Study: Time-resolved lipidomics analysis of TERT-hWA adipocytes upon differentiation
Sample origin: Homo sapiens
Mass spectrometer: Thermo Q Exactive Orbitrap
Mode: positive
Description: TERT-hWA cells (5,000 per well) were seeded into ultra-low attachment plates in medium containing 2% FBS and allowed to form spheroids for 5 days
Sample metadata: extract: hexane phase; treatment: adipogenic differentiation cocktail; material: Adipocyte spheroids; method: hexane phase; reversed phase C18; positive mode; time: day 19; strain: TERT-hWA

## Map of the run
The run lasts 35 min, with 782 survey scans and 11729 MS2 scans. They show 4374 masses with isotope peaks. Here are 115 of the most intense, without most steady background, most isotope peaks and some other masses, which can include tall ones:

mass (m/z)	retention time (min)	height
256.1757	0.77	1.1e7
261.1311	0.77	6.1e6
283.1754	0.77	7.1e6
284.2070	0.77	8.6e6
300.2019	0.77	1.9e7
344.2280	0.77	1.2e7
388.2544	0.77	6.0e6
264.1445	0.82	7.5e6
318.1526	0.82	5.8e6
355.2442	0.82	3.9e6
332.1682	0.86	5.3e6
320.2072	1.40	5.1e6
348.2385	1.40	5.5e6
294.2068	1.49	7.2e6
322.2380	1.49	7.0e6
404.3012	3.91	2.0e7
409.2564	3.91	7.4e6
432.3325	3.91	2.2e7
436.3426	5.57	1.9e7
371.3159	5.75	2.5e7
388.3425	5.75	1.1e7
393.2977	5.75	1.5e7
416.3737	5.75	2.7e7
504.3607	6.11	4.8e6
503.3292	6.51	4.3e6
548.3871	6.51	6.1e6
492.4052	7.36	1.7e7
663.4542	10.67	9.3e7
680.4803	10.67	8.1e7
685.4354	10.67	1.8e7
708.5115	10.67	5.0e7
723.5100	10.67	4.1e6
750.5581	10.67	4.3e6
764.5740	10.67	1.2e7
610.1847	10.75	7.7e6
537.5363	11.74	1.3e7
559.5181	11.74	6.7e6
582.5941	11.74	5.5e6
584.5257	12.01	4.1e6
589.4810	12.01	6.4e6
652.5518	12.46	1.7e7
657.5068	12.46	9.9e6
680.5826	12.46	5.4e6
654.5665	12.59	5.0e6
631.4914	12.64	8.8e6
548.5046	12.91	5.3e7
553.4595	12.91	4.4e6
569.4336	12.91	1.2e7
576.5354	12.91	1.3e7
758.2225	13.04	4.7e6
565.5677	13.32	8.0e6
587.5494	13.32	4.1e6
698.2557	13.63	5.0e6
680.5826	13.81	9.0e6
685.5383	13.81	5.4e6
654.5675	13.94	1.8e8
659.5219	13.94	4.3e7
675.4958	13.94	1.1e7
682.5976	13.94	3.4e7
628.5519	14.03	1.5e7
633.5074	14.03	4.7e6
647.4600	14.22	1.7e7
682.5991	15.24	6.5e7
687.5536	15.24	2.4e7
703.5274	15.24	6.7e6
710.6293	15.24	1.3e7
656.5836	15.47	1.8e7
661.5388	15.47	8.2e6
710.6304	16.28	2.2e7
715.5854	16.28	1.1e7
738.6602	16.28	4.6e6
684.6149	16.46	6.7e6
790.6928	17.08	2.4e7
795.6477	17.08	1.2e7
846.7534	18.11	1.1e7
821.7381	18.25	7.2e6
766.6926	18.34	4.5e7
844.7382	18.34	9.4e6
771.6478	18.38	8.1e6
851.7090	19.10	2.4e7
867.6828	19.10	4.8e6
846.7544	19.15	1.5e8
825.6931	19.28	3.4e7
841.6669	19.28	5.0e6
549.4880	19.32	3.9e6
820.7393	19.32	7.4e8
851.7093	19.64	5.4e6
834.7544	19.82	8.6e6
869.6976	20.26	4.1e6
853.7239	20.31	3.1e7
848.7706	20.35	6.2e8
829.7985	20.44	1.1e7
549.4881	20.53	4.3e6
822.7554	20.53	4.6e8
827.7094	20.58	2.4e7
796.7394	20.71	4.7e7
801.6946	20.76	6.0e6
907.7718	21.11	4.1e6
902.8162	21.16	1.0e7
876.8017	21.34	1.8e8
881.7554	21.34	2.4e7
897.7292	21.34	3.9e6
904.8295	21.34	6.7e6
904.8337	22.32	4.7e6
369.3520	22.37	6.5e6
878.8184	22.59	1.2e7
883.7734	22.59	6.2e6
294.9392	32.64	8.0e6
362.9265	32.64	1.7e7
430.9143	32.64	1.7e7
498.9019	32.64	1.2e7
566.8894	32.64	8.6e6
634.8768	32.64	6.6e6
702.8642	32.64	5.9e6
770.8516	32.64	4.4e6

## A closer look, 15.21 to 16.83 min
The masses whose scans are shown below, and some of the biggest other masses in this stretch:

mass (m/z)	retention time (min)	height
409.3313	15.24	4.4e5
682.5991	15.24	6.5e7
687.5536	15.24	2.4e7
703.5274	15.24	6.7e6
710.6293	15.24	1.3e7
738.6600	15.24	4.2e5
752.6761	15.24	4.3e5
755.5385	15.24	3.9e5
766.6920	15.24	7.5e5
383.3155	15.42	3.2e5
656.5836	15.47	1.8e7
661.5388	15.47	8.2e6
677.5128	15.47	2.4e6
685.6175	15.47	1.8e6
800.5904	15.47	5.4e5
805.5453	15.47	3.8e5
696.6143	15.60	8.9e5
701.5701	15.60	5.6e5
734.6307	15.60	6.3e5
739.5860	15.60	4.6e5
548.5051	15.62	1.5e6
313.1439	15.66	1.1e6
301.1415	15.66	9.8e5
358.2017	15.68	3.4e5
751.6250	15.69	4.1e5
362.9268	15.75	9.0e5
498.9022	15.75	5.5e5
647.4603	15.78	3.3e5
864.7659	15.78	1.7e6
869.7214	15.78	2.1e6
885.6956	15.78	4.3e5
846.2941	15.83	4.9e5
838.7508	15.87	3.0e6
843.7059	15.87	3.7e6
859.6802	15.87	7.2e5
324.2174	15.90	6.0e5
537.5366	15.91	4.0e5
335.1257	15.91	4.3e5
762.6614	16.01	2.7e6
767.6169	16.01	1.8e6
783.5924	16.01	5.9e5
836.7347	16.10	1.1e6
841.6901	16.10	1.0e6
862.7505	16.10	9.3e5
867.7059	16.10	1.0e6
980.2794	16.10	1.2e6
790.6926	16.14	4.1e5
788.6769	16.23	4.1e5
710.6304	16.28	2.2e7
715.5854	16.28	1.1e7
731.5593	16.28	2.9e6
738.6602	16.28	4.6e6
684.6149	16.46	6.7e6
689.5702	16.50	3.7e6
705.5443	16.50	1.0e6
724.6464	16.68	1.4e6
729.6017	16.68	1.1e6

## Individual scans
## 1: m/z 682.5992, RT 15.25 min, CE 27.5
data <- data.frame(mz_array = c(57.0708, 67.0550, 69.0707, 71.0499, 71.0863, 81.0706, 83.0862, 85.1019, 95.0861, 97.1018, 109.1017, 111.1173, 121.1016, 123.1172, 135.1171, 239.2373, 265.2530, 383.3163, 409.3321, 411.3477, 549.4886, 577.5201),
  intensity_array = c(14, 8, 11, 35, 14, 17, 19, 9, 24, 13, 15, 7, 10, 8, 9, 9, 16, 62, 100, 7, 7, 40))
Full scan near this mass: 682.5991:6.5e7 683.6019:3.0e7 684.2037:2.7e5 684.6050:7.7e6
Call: Level 3: TG 38:1 | C41H76O6 | [M+NH4]+. Sum composition; the individual chains are not resolved.
Annotated peaks:
  57.0708: C4H9+
  67.0550: C5H7+
  69.0707: C5H9+
  71.0499: C4H7O+
  71.0863: C5H11+
  81.0706: C6H9+
  83.0862: C6H11+
  85.1019: C6H13+
  95.0861: C7H11+
  97.1018: C7H13+
  109.1017: C8H13+
  111.1173: C8H15+
  121.1016: C9H13+
  123.1172: C9H15+
  135.1171: C10H15+
  239.2373: C16H31O+
  265.2530: C18H33O+
  383.3163: C23H43O4+
  409.3321: C25H45O4+
  411.3477: C25H47O4+
  549.4886: C35H65O4+
  577.5201: C37H69O4+

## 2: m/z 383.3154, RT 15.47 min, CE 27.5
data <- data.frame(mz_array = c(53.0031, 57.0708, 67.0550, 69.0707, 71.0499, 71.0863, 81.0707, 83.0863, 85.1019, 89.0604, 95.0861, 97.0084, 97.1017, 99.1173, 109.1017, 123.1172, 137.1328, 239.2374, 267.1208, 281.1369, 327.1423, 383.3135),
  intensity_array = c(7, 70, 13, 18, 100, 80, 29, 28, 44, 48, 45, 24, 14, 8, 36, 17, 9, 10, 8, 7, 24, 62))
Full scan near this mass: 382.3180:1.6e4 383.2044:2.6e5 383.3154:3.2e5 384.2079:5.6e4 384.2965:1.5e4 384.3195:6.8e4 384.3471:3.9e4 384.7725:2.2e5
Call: Likely formula C23H44O5 ([M+H-H2O]+, ion C23H43O4+). Estimated probability 0.80.
Annotated peaks:
  53.0031: C3HO+
  57.0708: C4H9+
  67.0550: C5H7+
  69.0707: C5H9+
  71.0499: C4H7O+
  71.0863: C5H11+
  81.0707: C6H9+
  83.0863: C6H11+
  85.1019: C6H13+
  95.0861: C7H11+
  97.1017: C7H13+
  99.1173: C7H15+
  109.1017: C8H13+
  123.1172: C9H15+
  137.1328: C10H17+
  239.2374: C16H31O+
  383.3135: C23H43O4+ (precursor)

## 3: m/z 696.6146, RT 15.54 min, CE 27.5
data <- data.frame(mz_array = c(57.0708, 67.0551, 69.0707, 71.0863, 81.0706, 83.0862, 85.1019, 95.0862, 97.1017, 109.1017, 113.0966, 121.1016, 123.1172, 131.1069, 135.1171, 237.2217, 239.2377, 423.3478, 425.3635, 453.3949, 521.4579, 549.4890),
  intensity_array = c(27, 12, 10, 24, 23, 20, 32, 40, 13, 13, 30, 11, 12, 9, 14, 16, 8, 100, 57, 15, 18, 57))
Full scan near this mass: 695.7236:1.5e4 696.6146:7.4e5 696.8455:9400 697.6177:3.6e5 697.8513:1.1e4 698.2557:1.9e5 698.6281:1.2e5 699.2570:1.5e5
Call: Level 3: TG 39:1 | C42H78O6 | [M+NH4]+. Sum composition; the individual chains are not resolved.
Annotated peaks:
  57.0708: C4H9+
  67.0551: C5H7+
  69.0707: C5H9+
  71.0863: C5H11+
  81.0706: C6H9+
  83.0862: C6H11+
  85.1019: C6H13+
  95.0862: C7H11+
  97.1017: C7H13+
  109.1017: C8H13+
  113.0966: C7H13O+
  121.1016: C9H13+
  123.1172: C9H15+
  131.1069: C7H15O2+
  135.1171: C10H15+
  237.2217: C16H29O+
  239.2377: C16H31O+
  423.3478: C26H47O4+
  425.3635: C26H49O4+
  453.3949: C28H53O4+
  521.4579: C33H61O4+
  549.4890: C35H65O4+

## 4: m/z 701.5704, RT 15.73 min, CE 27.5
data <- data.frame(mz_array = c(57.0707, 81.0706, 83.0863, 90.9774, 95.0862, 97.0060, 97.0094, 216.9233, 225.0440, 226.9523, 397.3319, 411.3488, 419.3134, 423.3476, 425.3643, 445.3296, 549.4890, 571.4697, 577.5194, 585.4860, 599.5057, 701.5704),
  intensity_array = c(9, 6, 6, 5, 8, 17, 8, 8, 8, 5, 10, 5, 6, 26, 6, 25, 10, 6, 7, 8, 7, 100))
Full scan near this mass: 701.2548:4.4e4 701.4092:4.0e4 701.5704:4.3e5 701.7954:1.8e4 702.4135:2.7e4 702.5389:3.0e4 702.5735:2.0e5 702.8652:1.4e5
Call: Appears at about the same time as scan 3, and the two masses fit one molecule, C42H78O6, as [M+NH4]+ there and [M+Na]+ here. That would make the ion C42H78NaO6+.
Annotated peaks:
  57.0707: C4H9+
  81.0706: C6H9+
  83.0863: C6H11+
  95.0862: C7H11+
  397.3319: C24H45O4+
  411.3488: C25H47O4+
  419.3134: C24H44NaO4+
  425.3643: C26H49O4+
  445.3296: C26H46NaO4+
  585.4860: C36H66NaO4+
  599.5057: C39H67O4+
  701.5704: C42H78NaO6+ (precursor)

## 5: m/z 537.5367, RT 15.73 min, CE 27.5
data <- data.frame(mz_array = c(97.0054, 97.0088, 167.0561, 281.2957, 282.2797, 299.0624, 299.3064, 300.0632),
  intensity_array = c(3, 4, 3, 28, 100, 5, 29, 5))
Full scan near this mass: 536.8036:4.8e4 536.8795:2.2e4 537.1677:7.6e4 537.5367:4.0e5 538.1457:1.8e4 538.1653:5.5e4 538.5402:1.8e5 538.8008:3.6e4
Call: [M+H]+ of C34H68N2O2; probably N-[2-(hexadecanoylamino)ethyl]hexadecanamide, CCCCCCCCCCCCCCCC(=O)NCCNC(=O)CCCCCCCCCCCCCCC or a near isomer. Estimated probability 0.73. Likely class: Fatty Acyls.
Annotated peaks:
  281.2957: C18H37N2+
  282.2797: C18H36NO+
  299.3064: C18H39N2O+

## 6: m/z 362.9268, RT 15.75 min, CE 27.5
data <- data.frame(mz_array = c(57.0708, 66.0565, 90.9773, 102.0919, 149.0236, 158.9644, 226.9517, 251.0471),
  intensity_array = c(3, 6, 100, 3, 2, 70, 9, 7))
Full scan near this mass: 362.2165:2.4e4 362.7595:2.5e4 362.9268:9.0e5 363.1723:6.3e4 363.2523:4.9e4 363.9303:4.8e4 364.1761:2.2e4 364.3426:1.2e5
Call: Likely salt cluster ion. Estimated probability 0.94.

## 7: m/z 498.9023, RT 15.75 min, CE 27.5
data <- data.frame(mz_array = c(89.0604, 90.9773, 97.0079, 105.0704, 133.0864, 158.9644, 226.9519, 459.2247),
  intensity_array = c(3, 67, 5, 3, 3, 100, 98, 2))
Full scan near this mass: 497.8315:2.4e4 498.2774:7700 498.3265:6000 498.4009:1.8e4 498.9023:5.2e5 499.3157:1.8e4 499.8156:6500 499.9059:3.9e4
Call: Likely salt cluster ion. Estimated probability 0.96.

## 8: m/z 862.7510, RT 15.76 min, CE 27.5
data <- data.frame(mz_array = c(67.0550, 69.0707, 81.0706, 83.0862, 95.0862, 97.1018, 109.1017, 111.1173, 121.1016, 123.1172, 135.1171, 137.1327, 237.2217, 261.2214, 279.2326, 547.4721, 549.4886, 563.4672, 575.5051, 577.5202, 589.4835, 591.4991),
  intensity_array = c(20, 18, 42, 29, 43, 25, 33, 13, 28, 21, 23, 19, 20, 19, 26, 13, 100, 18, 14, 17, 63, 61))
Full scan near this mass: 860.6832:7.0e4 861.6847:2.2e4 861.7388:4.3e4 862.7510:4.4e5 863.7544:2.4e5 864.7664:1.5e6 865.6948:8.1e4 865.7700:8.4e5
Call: Tentative composition C53H100NO7+.
Annotated peaks:
  67.0550: C5H7+
  69.0707: C5H9+
  81.0706: C6H9+
  83.0862: C6H11+
  95.0862: C7H11+
  97.1018: C7H13+
  109.1017: C8H13+
  111.1173: C8H15+
  121.1016: C9H13+
  123.1172: C9H15+
  135.1171: C10H15+
  137.1327: C10H17+
  237.2217: C16H29O+
  261.2214: C18H29O+
  279.2326: C18H31O2+
  549.4886: C35H65O4+
  563.4672: C35H63O5+
  575.5051: C37H67O4+
  577.5202: C37H69O4+
  589.4835: C37H65O5+
  591.4991: C37H67O5+

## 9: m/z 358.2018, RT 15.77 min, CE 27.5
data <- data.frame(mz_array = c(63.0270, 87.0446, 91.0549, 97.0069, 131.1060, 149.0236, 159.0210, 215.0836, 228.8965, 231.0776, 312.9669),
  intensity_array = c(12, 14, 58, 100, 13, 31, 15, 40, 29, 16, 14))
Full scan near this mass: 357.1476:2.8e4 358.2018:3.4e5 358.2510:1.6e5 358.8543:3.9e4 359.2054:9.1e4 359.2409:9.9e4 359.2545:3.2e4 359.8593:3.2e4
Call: Tentative composition C21H28NO4+. This scan alone may not settle the call. Much of the strong signal is not assigned to this ion.

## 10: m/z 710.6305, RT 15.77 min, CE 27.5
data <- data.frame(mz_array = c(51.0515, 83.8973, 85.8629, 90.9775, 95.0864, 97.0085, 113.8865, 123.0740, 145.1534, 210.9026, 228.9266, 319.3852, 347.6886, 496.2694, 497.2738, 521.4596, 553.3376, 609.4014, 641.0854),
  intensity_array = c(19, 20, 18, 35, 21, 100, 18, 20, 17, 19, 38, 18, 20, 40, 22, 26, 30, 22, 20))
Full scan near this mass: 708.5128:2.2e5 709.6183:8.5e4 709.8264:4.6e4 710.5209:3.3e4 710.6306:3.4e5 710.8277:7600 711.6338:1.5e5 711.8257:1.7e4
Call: Ion formula C43H84NO6+; adduct and structure open. This scan alone may not settle the call. Much of the strong signal is not assigned to this ion.

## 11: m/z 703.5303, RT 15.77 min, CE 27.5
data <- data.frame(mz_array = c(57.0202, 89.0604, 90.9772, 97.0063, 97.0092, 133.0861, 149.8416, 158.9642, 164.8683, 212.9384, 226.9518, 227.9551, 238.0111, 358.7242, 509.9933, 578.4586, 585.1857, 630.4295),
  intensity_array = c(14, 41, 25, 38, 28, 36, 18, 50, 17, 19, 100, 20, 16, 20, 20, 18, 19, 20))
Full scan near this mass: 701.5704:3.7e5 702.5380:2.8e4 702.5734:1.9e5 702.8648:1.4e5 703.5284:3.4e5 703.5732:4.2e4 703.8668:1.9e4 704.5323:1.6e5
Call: This mass peaks at the same time as that of scan 1, and together they fit one molecule, C41H76O6, as [M+NH4]+ there and [M+K]+ here. So this ion is probably C41H76KO6+.

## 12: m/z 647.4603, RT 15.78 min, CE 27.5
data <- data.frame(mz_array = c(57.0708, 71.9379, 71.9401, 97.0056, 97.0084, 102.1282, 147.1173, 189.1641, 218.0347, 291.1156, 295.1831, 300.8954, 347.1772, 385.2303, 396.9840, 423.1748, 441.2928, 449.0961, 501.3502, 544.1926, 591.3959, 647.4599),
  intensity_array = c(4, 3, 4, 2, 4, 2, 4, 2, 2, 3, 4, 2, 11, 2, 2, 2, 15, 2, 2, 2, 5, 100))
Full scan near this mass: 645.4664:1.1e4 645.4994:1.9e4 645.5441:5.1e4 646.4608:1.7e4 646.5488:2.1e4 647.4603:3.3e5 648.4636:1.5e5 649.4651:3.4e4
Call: [M+H]+ of C42H63O3P; a weak lead is Irgafos 168, CC(C)(C)c1ccc(OP(Oc2ccc(C(C)(C)C)cc2C(C)(C)C)Oc2ccc(C(C)(C)C)cc2C(C)(C)C)c(C(C)(C)C)c1 or something close to it. Estimated probability 0.54.
Possible structures for C42H63O3P [M+H]+ (probability):
  Irgafos 168, CC(C)(C)c1ccc(OP(Oc2ccc(C(C)(C)C)cc2C(C)(C)C)Oc2ccc(C(C)(C)C)cc2C(C)(C)C)c(C(C)(C)C)c1 27%
  tris(3,5-ditert-butylphenyl) phosphite, CC(C)(C)c1cc(OP(Oc2cc(C(C)(C)C)cc(C(C)(C)C)c2)Oc2cc(C(C)(C)C)cc(C(C)(C)C)c2)cc(C(C)(C)C)c1 4%
  other 69%
Annotated peaks:
  57.0708: C4H9+
  97.0056: CH6O3P+
  147.1173: C11H15+
  189.1641: C14H21+
  291.1156: C16H20O3P+
  347.1772: C20H28O3P+
  501.3502: C31H50O3P+
  647.4599: C42H64O3P+ (precursor)

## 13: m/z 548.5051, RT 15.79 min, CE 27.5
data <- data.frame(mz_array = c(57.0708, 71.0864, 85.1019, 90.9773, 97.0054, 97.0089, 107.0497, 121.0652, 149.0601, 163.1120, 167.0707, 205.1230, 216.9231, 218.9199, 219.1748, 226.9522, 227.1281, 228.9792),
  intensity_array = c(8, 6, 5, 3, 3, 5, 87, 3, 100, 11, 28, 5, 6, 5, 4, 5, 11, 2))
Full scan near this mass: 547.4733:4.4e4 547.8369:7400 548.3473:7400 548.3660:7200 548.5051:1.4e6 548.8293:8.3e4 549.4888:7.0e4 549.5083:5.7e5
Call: [M+NH4]+ of C35H62O3; probably Irganox 1076, CCCCCCCCCCCCCCCCCCOC(=O)CCc1cc(C(C)(C)C)c(O)c(C(C)(C)C)c1 or a near isomer. Estimated probability 0.83.
Annotated peaks:
  57.0708: C4H9+
  71.0864: C5H11+
  85.1019: C6H13+
  107.0497: C7H7O+
  149.0601: C9H9O2+
  163.1120: C11H15O+
  167.0707: C9H11O3+
  205.1230: C13H17O2+

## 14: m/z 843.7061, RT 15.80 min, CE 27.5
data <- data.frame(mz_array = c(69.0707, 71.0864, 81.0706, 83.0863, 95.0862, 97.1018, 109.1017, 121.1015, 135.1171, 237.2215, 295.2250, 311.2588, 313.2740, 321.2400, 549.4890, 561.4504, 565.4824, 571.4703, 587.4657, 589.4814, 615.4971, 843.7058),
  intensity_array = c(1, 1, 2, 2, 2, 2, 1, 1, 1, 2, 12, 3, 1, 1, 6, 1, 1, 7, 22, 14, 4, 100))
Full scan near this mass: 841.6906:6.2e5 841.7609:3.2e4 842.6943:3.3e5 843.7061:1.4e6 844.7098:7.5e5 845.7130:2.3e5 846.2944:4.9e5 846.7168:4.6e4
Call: Tentative composition C51H96NaO7+.
Annotated peaks:
  69.0707: C5H9+
  71.0864: C5H11+
  81.0706: C6H9+
  83.0863: C6H11+
  95.0862: C7H11+
  97.1018: C7H13+
  109.1017: C8H13+
  121.1015: C9H13+
  135.1171: C10H15+
  237.2215: C16H29O+
  295.2250: C16H32NaO3+
  311.2588: C19H35O3+
  313.2740: C19H37O3+
  561.4504: C33H62NaO5+
  565.4824: C33H66NaO5+
  571.4703: C35H64NaO4+
  587.4657: C35H64NaO5+
  589.4814: C35H66NaO5+
  615.4971: C37H68NaO5+
  843.7058: C51H96NaO7+ (precursor)

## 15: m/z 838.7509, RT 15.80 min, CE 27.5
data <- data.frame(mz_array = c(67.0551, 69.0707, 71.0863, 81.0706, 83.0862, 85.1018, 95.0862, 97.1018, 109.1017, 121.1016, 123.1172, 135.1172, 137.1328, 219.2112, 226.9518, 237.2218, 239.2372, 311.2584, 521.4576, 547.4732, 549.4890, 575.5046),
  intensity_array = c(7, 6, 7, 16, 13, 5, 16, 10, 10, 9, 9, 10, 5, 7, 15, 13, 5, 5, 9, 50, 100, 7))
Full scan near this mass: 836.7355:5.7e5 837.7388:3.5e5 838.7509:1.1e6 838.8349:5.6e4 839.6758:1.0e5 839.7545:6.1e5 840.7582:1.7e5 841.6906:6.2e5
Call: Comes out with scan 14, and together they fit one molecule, C51H96O7, as [M+Na]+ there and [M+NH4]+ here. So this ion is probably C51H100NO7+.
Annotated peaks:
  67.0551: C5H7+
  69.0707: C5H9+
  71.0863: C5H11+
  81.0706: C6H9+
  83.0862: C6H11+
  85.1018: C6H13+
  95.0862: C7H11+
  97.1018: C7H13+
  109.1017: C8H13+
  121.1016: C9H13+
  123.1172: C9H15+
  135.1172: C10H15+
  137.1328: C10H17+
  219.2112: C16H27+
  237.2218: C16H29O+
  239.2372: C16H31O+
  311.2584: C19H35O3+
  521.4576: C33H61O4+
  549.4890: C35H65O4+

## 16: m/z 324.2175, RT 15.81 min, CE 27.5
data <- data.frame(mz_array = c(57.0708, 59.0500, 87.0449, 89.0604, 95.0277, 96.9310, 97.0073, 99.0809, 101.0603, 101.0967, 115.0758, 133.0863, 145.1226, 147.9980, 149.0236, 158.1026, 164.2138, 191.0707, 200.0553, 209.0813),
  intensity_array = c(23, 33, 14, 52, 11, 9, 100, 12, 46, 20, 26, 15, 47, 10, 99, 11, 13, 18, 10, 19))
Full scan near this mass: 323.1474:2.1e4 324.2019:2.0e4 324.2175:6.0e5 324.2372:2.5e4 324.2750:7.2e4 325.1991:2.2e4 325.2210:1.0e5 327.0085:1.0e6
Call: Tentative composition C18H30NO4+. Estimated probability 0.71.
Annotated peaks:
  57.0708: C4H9+
  59.0500: C3H7O+
  87.0449: C4H7O2+
  99.0809: C6H11O+
  101.0603: C5H9O2+
  101.0967: C6H13O+
  115.0758: C6H11O2+
  145.1226: C8H17O2+
  149.0236: C8H5O3+
  209.0813: C11H13O4+

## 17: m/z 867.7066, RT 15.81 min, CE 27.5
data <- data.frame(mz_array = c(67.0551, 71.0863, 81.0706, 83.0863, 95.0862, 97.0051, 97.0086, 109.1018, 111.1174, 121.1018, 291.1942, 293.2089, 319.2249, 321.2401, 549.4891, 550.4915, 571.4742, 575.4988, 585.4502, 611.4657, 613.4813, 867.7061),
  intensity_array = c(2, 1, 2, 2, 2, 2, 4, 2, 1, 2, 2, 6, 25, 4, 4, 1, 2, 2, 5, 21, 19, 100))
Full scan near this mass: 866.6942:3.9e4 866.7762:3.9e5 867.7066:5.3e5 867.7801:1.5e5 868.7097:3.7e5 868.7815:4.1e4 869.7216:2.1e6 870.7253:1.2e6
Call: Tentative composition C53H96NaO7+.
Annotated peaks:
  67.0551: C5H7+
  71.0863: C5H11+
  81.0706: C6H9+
  83.0863: C6H11+
  95.0862: C7H11+
  109.1018: C8H13+
  111.1174: C8H15+
  121.1018: C9H13+
  291.1942: C16H28NaO3+
  293.2089: C16H30NaO3+
  319.2249: C18H32NaO3+
  321.2401: C18H34NaO3+
  571.4742: C37H63O4+
  585.4502: C35H62NaO5+
  611.4657: C37H64NaO5+
  613.4813: C37H66NaO5+
  867.7061: C53H96NaO7+ (precursor)

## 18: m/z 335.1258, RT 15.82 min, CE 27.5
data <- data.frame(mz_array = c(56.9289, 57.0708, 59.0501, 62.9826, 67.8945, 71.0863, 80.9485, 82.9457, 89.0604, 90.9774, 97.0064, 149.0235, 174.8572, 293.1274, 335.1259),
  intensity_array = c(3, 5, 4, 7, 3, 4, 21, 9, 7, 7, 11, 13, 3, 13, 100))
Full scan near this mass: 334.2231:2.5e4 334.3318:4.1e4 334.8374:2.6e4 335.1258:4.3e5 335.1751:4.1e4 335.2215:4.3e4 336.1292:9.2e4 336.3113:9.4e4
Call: Ion formula C19H20NaO4+; adduct and structure open. This ion alone may not settle the call.

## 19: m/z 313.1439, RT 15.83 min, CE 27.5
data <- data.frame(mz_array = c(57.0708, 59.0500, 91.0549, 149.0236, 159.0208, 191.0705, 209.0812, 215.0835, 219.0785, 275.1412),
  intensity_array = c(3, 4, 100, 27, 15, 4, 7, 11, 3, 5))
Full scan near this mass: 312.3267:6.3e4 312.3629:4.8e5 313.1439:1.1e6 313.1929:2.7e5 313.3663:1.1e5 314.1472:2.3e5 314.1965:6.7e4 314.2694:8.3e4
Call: [M+H]+ of C19H20O4; probably Benzyl butyl phthalate, CCCCOC(=O)c1ccccc1C(=O)OCc1ccccc1 or a near isomer. Estimated probability 0.83.
Annotated peaks:
  91.0549: C7H7+
  149.0236: C8H5O3+
  209.0812: C11H13O4+

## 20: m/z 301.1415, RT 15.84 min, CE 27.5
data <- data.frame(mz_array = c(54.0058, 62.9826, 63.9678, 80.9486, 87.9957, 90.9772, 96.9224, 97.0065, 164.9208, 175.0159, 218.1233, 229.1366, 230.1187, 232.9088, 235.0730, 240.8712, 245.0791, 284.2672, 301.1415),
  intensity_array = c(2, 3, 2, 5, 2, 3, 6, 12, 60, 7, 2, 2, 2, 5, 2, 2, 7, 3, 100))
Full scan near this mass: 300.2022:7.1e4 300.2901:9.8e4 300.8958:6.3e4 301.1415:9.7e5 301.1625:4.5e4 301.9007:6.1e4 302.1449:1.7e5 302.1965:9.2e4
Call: Ion formula C16H22NaO4+; adduct and structure open. This ion alone may not settle the call.

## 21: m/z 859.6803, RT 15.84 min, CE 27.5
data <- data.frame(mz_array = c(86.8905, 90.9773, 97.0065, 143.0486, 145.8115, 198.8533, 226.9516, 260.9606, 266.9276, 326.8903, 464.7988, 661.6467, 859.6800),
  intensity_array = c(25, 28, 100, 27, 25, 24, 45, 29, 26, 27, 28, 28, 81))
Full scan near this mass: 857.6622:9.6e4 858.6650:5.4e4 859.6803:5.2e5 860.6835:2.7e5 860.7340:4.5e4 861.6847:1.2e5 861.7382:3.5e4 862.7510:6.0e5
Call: Appears at about the same time as scan 14, and together they fit one molecule, C51H96O7, as [M+Na]+ there and [M+K]+ here. The ion is then C51H96KO7+.

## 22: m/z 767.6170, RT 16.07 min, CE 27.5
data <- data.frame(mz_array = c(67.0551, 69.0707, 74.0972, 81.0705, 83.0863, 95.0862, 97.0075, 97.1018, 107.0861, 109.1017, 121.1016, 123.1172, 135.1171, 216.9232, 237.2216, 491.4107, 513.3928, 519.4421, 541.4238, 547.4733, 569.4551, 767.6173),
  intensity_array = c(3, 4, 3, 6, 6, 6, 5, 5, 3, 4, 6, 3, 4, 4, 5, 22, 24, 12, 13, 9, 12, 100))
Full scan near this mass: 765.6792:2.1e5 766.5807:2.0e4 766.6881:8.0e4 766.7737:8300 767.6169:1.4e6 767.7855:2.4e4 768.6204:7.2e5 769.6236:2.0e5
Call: Tentative composition C47H84NaO6+.
Annotated peaks:
  67.0551: C5H7+
  69.0707: C5H9+
  81.0705: C6H9+
  83.0863: C6H11+
  95.0862: C7H11+
  97.1018: C7H13+
  107.0861: C8H11+
  109.1017: C8H13+
  121.1016: C9H13+
  123.1172: C9H15+
  135.1171: C10H15+
  237.2216: C16H29O+
  513.3928: C31H54NaO4+
  541.4238: C33H58NaO4+
  569.4551: C35H62NaO4+
  767.6173: C47H84NaO6+ (precursor)

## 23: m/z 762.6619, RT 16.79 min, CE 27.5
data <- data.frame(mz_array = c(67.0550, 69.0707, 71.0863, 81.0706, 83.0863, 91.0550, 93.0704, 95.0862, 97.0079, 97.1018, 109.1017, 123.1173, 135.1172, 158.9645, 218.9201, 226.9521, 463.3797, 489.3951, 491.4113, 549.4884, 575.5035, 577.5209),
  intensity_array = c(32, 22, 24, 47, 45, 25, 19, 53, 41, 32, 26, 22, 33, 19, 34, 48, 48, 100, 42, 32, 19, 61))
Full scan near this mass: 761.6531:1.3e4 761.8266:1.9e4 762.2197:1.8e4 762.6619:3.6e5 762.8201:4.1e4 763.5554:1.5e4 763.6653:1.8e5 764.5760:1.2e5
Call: This mass peaks at the same time as that of scan 22, and together they fit one molecule, C47H84O6, as [M+Na]+ there and [M+NH4]+ here. Lipid: TG 44:3 (C47H84O6, [M+NH4]+). Only the total of carbons and double bonds is known.
Annotated peaks:
  67.0550: C5H7+
  69.0707: C5H9+
  71.0863: C5H11+
  81.0706: C6H9+
  83.0863: C6H11+
  91.0550: C7H7+
  93.0704: C7H9+
  95.0862: C7H11+
  97.1018: C7H13+
  109.1017: C8H13+
  123.1173: C9H15+
  135.1172: C10H15+
  463.3797: C29H51O4+
  489.3951: C31H53O4+
  491.4113: C31H55O4+
  549.4884: C35H65O4+
  575.5035: C37H67O4+
  577.5209: C37H69O4+

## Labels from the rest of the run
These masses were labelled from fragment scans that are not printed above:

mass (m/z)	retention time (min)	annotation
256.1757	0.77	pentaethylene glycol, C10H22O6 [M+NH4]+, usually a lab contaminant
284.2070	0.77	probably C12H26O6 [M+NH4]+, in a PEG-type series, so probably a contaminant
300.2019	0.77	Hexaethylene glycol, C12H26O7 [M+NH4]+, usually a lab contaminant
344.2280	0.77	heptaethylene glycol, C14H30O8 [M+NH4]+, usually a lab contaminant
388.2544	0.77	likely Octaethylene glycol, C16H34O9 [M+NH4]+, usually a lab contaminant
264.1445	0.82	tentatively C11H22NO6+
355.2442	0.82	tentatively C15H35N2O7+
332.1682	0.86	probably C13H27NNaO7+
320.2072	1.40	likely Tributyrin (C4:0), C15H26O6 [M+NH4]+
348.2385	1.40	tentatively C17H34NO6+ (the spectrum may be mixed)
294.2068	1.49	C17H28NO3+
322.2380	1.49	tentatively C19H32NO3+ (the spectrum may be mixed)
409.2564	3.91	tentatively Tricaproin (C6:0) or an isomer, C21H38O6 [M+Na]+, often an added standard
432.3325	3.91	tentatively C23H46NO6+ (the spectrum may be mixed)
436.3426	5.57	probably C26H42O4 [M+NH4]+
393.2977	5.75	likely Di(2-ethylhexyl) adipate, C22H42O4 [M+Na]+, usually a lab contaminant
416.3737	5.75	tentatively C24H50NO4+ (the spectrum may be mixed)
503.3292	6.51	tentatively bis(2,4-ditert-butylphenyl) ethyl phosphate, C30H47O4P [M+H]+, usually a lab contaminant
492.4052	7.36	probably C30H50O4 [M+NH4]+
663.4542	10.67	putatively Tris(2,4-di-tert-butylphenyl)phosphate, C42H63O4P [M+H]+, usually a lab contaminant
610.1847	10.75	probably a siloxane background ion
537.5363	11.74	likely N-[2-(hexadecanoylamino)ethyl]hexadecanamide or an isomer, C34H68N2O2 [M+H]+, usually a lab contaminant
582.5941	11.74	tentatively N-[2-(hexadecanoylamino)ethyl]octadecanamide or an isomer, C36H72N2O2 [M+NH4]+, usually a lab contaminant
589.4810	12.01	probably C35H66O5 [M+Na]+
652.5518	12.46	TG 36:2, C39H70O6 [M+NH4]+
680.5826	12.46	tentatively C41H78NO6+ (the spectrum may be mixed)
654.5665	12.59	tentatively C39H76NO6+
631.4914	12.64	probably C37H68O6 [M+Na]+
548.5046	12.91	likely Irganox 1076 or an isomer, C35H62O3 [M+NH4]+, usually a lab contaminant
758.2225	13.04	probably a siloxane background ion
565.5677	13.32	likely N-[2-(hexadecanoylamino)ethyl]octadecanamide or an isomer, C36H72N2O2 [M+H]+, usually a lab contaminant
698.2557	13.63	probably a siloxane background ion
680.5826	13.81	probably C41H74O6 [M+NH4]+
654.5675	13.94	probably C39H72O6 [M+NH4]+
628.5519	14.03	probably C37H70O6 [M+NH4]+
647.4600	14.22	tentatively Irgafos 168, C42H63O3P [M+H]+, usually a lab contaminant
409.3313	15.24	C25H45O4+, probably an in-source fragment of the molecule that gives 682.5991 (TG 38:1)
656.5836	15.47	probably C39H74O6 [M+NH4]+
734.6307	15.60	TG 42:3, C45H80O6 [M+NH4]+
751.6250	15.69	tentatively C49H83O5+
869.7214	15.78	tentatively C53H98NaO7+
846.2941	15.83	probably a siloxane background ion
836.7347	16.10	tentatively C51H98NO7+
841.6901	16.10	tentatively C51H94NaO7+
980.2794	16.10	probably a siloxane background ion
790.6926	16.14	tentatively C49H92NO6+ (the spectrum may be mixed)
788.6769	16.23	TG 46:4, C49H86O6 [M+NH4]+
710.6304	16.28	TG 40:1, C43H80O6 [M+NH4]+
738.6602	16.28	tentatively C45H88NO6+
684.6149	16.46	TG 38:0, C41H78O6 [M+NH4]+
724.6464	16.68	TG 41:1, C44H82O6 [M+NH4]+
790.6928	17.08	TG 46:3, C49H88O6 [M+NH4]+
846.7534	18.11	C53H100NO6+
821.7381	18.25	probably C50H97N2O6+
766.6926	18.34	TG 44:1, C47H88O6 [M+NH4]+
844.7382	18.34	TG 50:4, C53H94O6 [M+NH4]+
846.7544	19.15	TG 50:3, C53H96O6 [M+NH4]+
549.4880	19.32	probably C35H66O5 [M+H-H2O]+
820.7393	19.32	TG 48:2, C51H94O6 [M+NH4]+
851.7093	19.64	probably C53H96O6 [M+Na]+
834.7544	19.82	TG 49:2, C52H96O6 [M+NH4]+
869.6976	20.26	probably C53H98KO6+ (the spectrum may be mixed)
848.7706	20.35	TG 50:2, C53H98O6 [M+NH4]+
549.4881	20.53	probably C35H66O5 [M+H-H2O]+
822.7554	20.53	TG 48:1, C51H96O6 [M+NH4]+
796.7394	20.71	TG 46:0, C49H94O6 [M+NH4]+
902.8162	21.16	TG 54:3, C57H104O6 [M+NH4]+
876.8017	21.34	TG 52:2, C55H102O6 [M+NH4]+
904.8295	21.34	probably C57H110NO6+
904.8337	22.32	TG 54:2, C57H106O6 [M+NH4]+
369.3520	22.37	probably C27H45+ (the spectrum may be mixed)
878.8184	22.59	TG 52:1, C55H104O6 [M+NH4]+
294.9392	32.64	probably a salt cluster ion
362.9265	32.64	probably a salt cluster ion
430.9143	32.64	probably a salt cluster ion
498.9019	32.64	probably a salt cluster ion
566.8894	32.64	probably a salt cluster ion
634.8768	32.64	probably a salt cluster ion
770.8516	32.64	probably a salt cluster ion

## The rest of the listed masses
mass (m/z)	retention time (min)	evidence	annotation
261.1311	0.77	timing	probably [M+Na]+ of the molecule that gives 256.1757 (pentaethylene glycol), usually a lab contaminant
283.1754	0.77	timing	probably [M+H]+ of the molecule that gives 300.2019 (Hexaethylene glycol), usually a lab contaminant
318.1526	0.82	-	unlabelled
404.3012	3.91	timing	probably [M+NH4]+ of the molecule that gives 409.2564 (tentatively Tricaproin (C6:0) or an isomer), often an added standard
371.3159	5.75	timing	probably [M+H]+ of the molecule that gives 393.2977 (likely Di(2-ethylhexyl) adipate), usually a lab contaminant
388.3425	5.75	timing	probably [M+NH4]+ of the molecule that gives 393.2977 (likely Di(2-ethylhexyl) adipate), usually a lab contaminant
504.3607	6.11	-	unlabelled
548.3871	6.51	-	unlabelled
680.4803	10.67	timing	probably [M+NH4]+ of the molecule that gives 663.4542 (putatively Tris(2,4-di-tert-butylphenyl)phosphate), usually a lab contaminant
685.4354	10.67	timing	probably [M+Na]+ of the molecule that gives 663.4542 (putatively Tris(2,4-di-tert-butylphenyl)phosphate), usually a lab contaminant
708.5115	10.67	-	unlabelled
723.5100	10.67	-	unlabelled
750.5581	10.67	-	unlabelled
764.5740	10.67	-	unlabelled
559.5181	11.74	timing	probably [M+Na]+ of the molecule that gives 537.5363 (likely N-[2-(hexadecanoylamino)ethyl]hexadecanamide or an isomer), usually a lab contaminant
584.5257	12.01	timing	probably [M+NH4]+ of the molecule that gives 589.4810 (C35H66O5)
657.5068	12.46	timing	probably [M+Na]+ of the molecule that gives 652.5518 (TG 36:2)
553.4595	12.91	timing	probably [M+Na]+ of the molecule that gives 548.5046 (likely Irganox 1076 or an isomer), usually a lab contaminant
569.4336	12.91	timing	probably [M+K]+ of the molecule that gives 548.5046 (likely Irganox 1076 or an isomer), usually a lab contaminant
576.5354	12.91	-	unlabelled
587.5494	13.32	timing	probably [M+Na]+ of the molecule that gives 565.5677 (likely N-[2-(hexadecanoylamino)ethyl]octadecanamide or an isomer), usually a lab contaminant
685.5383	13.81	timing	probably [M+Na]+ of the molecule that gives 680.5826 (C41H74O6)
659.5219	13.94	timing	probably [M+Na]+ of the molecule that gives 654.5675 (C39H72O6)
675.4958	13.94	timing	probably [M+K]+ of the molecule that gives 654.5675 (C39H72O6)
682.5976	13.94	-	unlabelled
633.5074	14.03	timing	probably [M+Na]+ of the molecule that gives 628.5519 (C37H70O6)
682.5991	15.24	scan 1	TG 38:1, C41H76O6 [M+NH4]+
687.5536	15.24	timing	probably [M+Na]+ of the molecule that gives 682.5991 (TG 38:1)
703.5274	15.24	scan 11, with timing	probably [M+K]+ of the molecule that gives 682.5991 (TG 38:1)
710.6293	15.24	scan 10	probably C43H84NO6+ (the spectrum may be mixed)
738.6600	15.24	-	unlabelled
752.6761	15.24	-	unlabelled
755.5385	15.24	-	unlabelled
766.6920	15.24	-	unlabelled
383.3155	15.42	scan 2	probably C23H44O5 [M+H-H2O]+
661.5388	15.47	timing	probably [M+Na]+ of the molecule that gives 656.5836 (C39H74O6)
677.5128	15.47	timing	probably [M+K]+ of the molecule that gives 656.5836 (C39H74O6)
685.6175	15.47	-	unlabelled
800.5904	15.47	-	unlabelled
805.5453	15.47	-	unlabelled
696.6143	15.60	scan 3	TG 39:1, C42H78O6 [M+NH4]+
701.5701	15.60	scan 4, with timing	probably [M+Na]+ of the molecule that gives 696.6143 (TG 39:1)
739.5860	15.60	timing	probably [M+Na]+ of the molecule that gives 734.6307 (TG 42:3)
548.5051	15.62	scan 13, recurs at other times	likely Irganox 1076 or an isomer, C35H62O3 [M+NH4]+, usually a lab contaminant (perhaps background, or a peak's tail)
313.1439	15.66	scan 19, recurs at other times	likely Benzyl butyl phthalate or an isomer, C19H20O4 [M+H]+, usually a lab contaminant (perhaps background, or a peak's tail)
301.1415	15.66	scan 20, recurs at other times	probably C16H22NaO4+ (perhaps background, or a peak's tail)
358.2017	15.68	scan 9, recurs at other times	tentatively C21H28NO4+ (the spectrum may be mixed) (perhaps background, or a peak's tail)
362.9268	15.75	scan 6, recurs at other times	probably a salt cluster ion (perhaps background, or a peak's tail)
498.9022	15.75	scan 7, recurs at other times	probably a salt cluster ion (perhaps background, or a peak's tail)
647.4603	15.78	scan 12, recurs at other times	tentatively Irgafos 168 or an isomer, C42H63O3P [M+H]+, usually a lab contaminant (perhaps background, or a peak's tail)
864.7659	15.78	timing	probably [M+NH4]+ of the molecule that gives 869.7214 (tentatively C53H98O7)
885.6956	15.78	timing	probably [M+K]+ of the molecule that gives 869.7214 (tentatively C53H98O7)
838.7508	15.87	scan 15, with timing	probably [M+NH4]+ of the molecule that gives 843.7059 (tentatively C51H96O7)
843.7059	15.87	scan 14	tentatively C51H96NaO7+, which with 838.7508 and 859.6802 fits [M+Na]+ of C51H96O7
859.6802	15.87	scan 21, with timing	probably [M+K]+ of the molecule that gives 843.7059 (tentatively C51H96O7)
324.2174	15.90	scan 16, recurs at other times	tentatively C18H30NO4+ (perhaps background, or a peak's tail)
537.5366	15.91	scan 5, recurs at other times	likely N-[2-(hexadecanoylamino)ethyl]hexadecanamide or an isomer, C34H68N2O2 [M+H]+, usually a lab contaminant (perhaps background, or a peak's tail)
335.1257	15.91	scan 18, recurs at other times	probably C19H20NaO4+ (perhaps background, or a peak's tail)
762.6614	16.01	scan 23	TG 44:3, C47H84O6 [M+NH4]+
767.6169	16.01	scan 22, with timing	probably [M+Na]+ of the molecule that gives 762.6614 (TG 44:3)
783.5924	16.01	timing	probably [M+K]+ of the molecule that gives 762.6614 (TG 44:3)
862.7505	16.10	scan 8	tentatively C53H100NO7+
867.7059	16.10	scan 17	tentatively C53H96NaO7+
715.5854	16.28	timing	probably [M+Na]+ of the molecule that gives 710.6304 (TG 40:1)
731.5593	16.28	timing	probably [M+K]+ of the molecule that gives 710.6304 (TG 40:1)
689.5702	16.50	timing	probably [M+Na]+ of the molecule that gives 684.6149 (TG 38:0)
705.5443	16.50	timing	probably [M+K]+ of the molecule that gives 684.6149 (TG 38:0)
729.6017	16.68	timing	probably [M+Na]+ of the molecule that gives 724.6464 (TG 41:1)
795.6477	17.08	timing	probably [M+Na]+ of the molecule that gives 790.6928 (TG 46:3)
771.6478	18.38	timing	probably [M+Na]+ of the molecule that gives 766.6926 (TG 44:1)
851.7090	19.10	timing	probably [M+Na]+ of the molecule that gives 846.7544 (TG 50:3)
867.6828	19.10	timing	probably [M+K]+ of the molecule that gives 846.7544 (TG 50:3)
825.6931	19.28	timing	probably [M+Na]+ of the molecule that gives 820.7393 (TG 48:2)
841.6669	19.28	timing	probably [M+K]+ of the molecule that gives 820.7393 (TG 48:2)
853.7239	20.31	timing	probably [M+Na]+ of the molecule that gives 848.7706 (TG 50:2)
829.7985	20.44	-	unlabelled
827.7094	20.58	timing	probably [M+Na]+ of the molecule that gives 822.7554 (TG 48:1)
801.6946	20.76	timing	probably [M+Na]+ of the molecule that gives 796.7394 (TG 46:0)
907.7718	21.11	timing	probably [M+Na]+ of the molecule that gives 902.8162 (TG 54:3)
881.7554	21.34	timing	probably [M+Na]+ of the molecule that gives 876.8017 (TG 52:2)
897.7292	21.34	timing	probably [M+K]+ of the molecule that gives 876.8017 (TG 52:2)
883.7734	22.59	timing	probably [M+Na]+ of the molecule that gives 878.8184 (TG 52:1)
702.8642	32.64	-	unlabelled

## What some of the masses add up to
- At 0.77 min, 2 masses probably come from one molecule, Hexaethylene glycol (C12H26O7), usually a lab contaminant: 300.2019 [M+NH4]+ and 283.1754 [M+H]+.
- At 0.77 min, 2 masses probably come from one molecule, pentaethylene glycol (C10H22O6), usually a lab contaminant: 256.1757 [M+NH4]+ and 261.1311 [M+Na]+.
- At 3.91 min, 2 masses probably come from one molecule, tentatively Tricaproin (C6:0) or an isomer (C21H38O6), often an added standard: 409.2564 [M+Na]+ and 404.3012 [M+NH4]+.
- At 5.75 min, 3 masses probably come from one molecule, likely Di(2-ethylhexyl) adipate (C22H42O4), usually a lab contaminant: 393.2977 [M+Na]+, 371.3159 [M+H]+ and 388.3425 [M+NH4]+.
- At 10.67 min, 3 masses probably come from one molecule, putatively Tris(2,4-di-tert-butylphenyl)phosphate (C42H63O4P), usually a lab contaminant: 663.4542 [M+H]+, 685.4354 [M+Na]+ and 680.4803 [M+NH4]+.
- At 11.74 min, 2 masses probably come from one molecule, likely N-[2-(hexadecanoylamino)ethyl]hexadecanamide or an isomer (C34H68N2O2), usually a lab contaminant: 537.5363 [M+H]+ and 559.5181 [M+Na]+.
- At 12.01 min, 2 masses probably come from one molecule, C35H66O5: 589.4810 [M+Na]+ and 584.5257 [M+NH4]+.
- At 12.46 min, 2 masses probably come from one molecule, TG 36:2 (C39H70O6): 652.5518 [M+NH4]+ and 657.5068 [M+Na]+.
- At 12.91 min, 3 masses probably come from one molecule, likely Irganox 1076 or an isomer (C35H62O3), usually a lab contaminant: 548.5046 [M+NH4]+, 553.4595 [M+Na]+ and 569.4336 [M+K]+.
- At 13.32 min, 2 masses probably come from one molecule, likely N-[2-(hexadecanoylamino)ethyl]octadecanamide or an isomer (C36H72N2O2), usually a lab contaminant: 565.5677 [M+H]+ and 587.5494 [M+Na]+.
- At 13.81 min, 2 masses probably come from one molecule, C41H74O6: 680.5826 [M+NH4]+ and 685.5383 [M+Na]+.
- At 13.94 min, 3 masses probably come from one molecule, C39H72O6: 654.5675 [M+NH4]+, 659.5219 [M+Na]+ and 675.4958 [M+K]+.
- At 14.03 min, 2 masses probably come from one molecule, C37H70O6: 628.5519 [M+NH4]+ and 633.5074 [M+Na]+.
- At 15.24 min, 4 masses probably come from one molecule, TG 38:1 (C41H76O6): 682.5991 [M+NH4]+, 687.5536 [M+Na]+, 703.5274 [M+K]+ and 409.3313 fragment.
- At 15.47 min, 3 masses probably come from one molecule, C39H74O6: 656.5836 [M+NH4]+, 661.5388 [M+Na]+ and 677.5128 [M+K]+.
- At 15.60 min, 2 masses probably come from one molecule, TG 39:1 (C42H78O6): 696.6143 [M+NH4]+ and 701.5701 [M+Na]+.
- At 15.60 min, 2 masses probably come from one molecule, TG 42:3 (C45H80O6): 734.6307 [M+NH4]+ and 739.5860 [M+Na]+.
- At 15.78 min, 3 masses probably come from one molecule, C53H98O7: 869.7214 [M+Na]+, 864.7659 [M+NH4]+ and 885.6956 [M+K]+.
- At 15.87 min, 3 masses probably come from one molecule, C51H96O7: 843.7059 [M+Na]+, 838.7508 [M+NH4]+ and 859.6802 [M+K]+.
- At 16.01 min, 3 masses probably come from one molecule, TG 44:3 (C47H84O6): 762.6614 [M+NH4]+, 767.6169 [M+Na]+ and 783.5924 [M+K]+.
- At 16.28 min, 3 masses probably come from one molecule, TG 40:1 (C43H80O6): 710.6304 [M+NH4]+, 715.5854 [M+Na]+ and 731.5593 [M+K]+.
- At 16.46 min, 3 masses probably come from one molecule, TG 38:0 (C41H78O6): 684.6149 [M+NH4]+, 689.5702 [M+Na]+ and 705.5443 [M+K]+.
- At 16.68 min, 2 masses probably come from one molecule, TG 41:1 (C44H82O6): 724.6464 [M+NH4]+ and 729.6017 [M+Na]+.
- At 17.08 min, 2 masses probably come from one molecule, TG 46:3 (C49H88O6): 790.6928 [M+NH4]+ and 795.6477 [M+Na]+.
- At 18.34 min, 2 masses probably come from one molecule, TG 44:1 (C47H88O6): 766.6926 [M+NH4]+ and 771.6478 [M+Na]+.
- At 19.15 min, 3 masses probably come from one molecule, TG 50:3 (C53H96O6): 846.7544 [M+NH4]+, 851.7090 [M+Na]+ and 867.6828 [M+K]+.
- At 19.32 min, 3 masses probably come from one molecule, TG 48:2 (C51H94O6): 820.7393 [M+NH4]+, 825.6931 [M+Na]+ and 841.6669 [M+K]+.
- At 20.35 min, 2 masses probably come from one molecule, TG 50:2 (C53H98O6): 848.7706 [M+NH4]+ and 853.7239 [M+Na]+.
- At 20.53 min, 2 masses probably come from one molecule, TG 48:1 (C51H96O6): 822.7554 [M+NH4]+ and 827.7094 [M+Na]+.
- At 20.71 min, 2 masses probably come from one molecule, TG 46:0 (C49H94O6): 796.7394 [M+NH4]+ and 801.6946 [M+Na]+.
- At 21.16 min, 2 masses probably come from one molecule, TG 54:3 (C57H104O6): 902.8162 [M+NH4]+ and 907.7718 [M+Na]+.
- At 21.34 min, 3 masses probably come from one molecule, TG 52:2 (C55H102O6): 876.8017 [M+NH4]+, 881.7554 [M+Na]+ and 897.7292 [M+K]+.
- At 22.59 min, 2 masses probably come from one molecule, TG 52:1 (C55H104O6): 878.8184 [M+NH4]+ and 883.7734 [M+Na]+.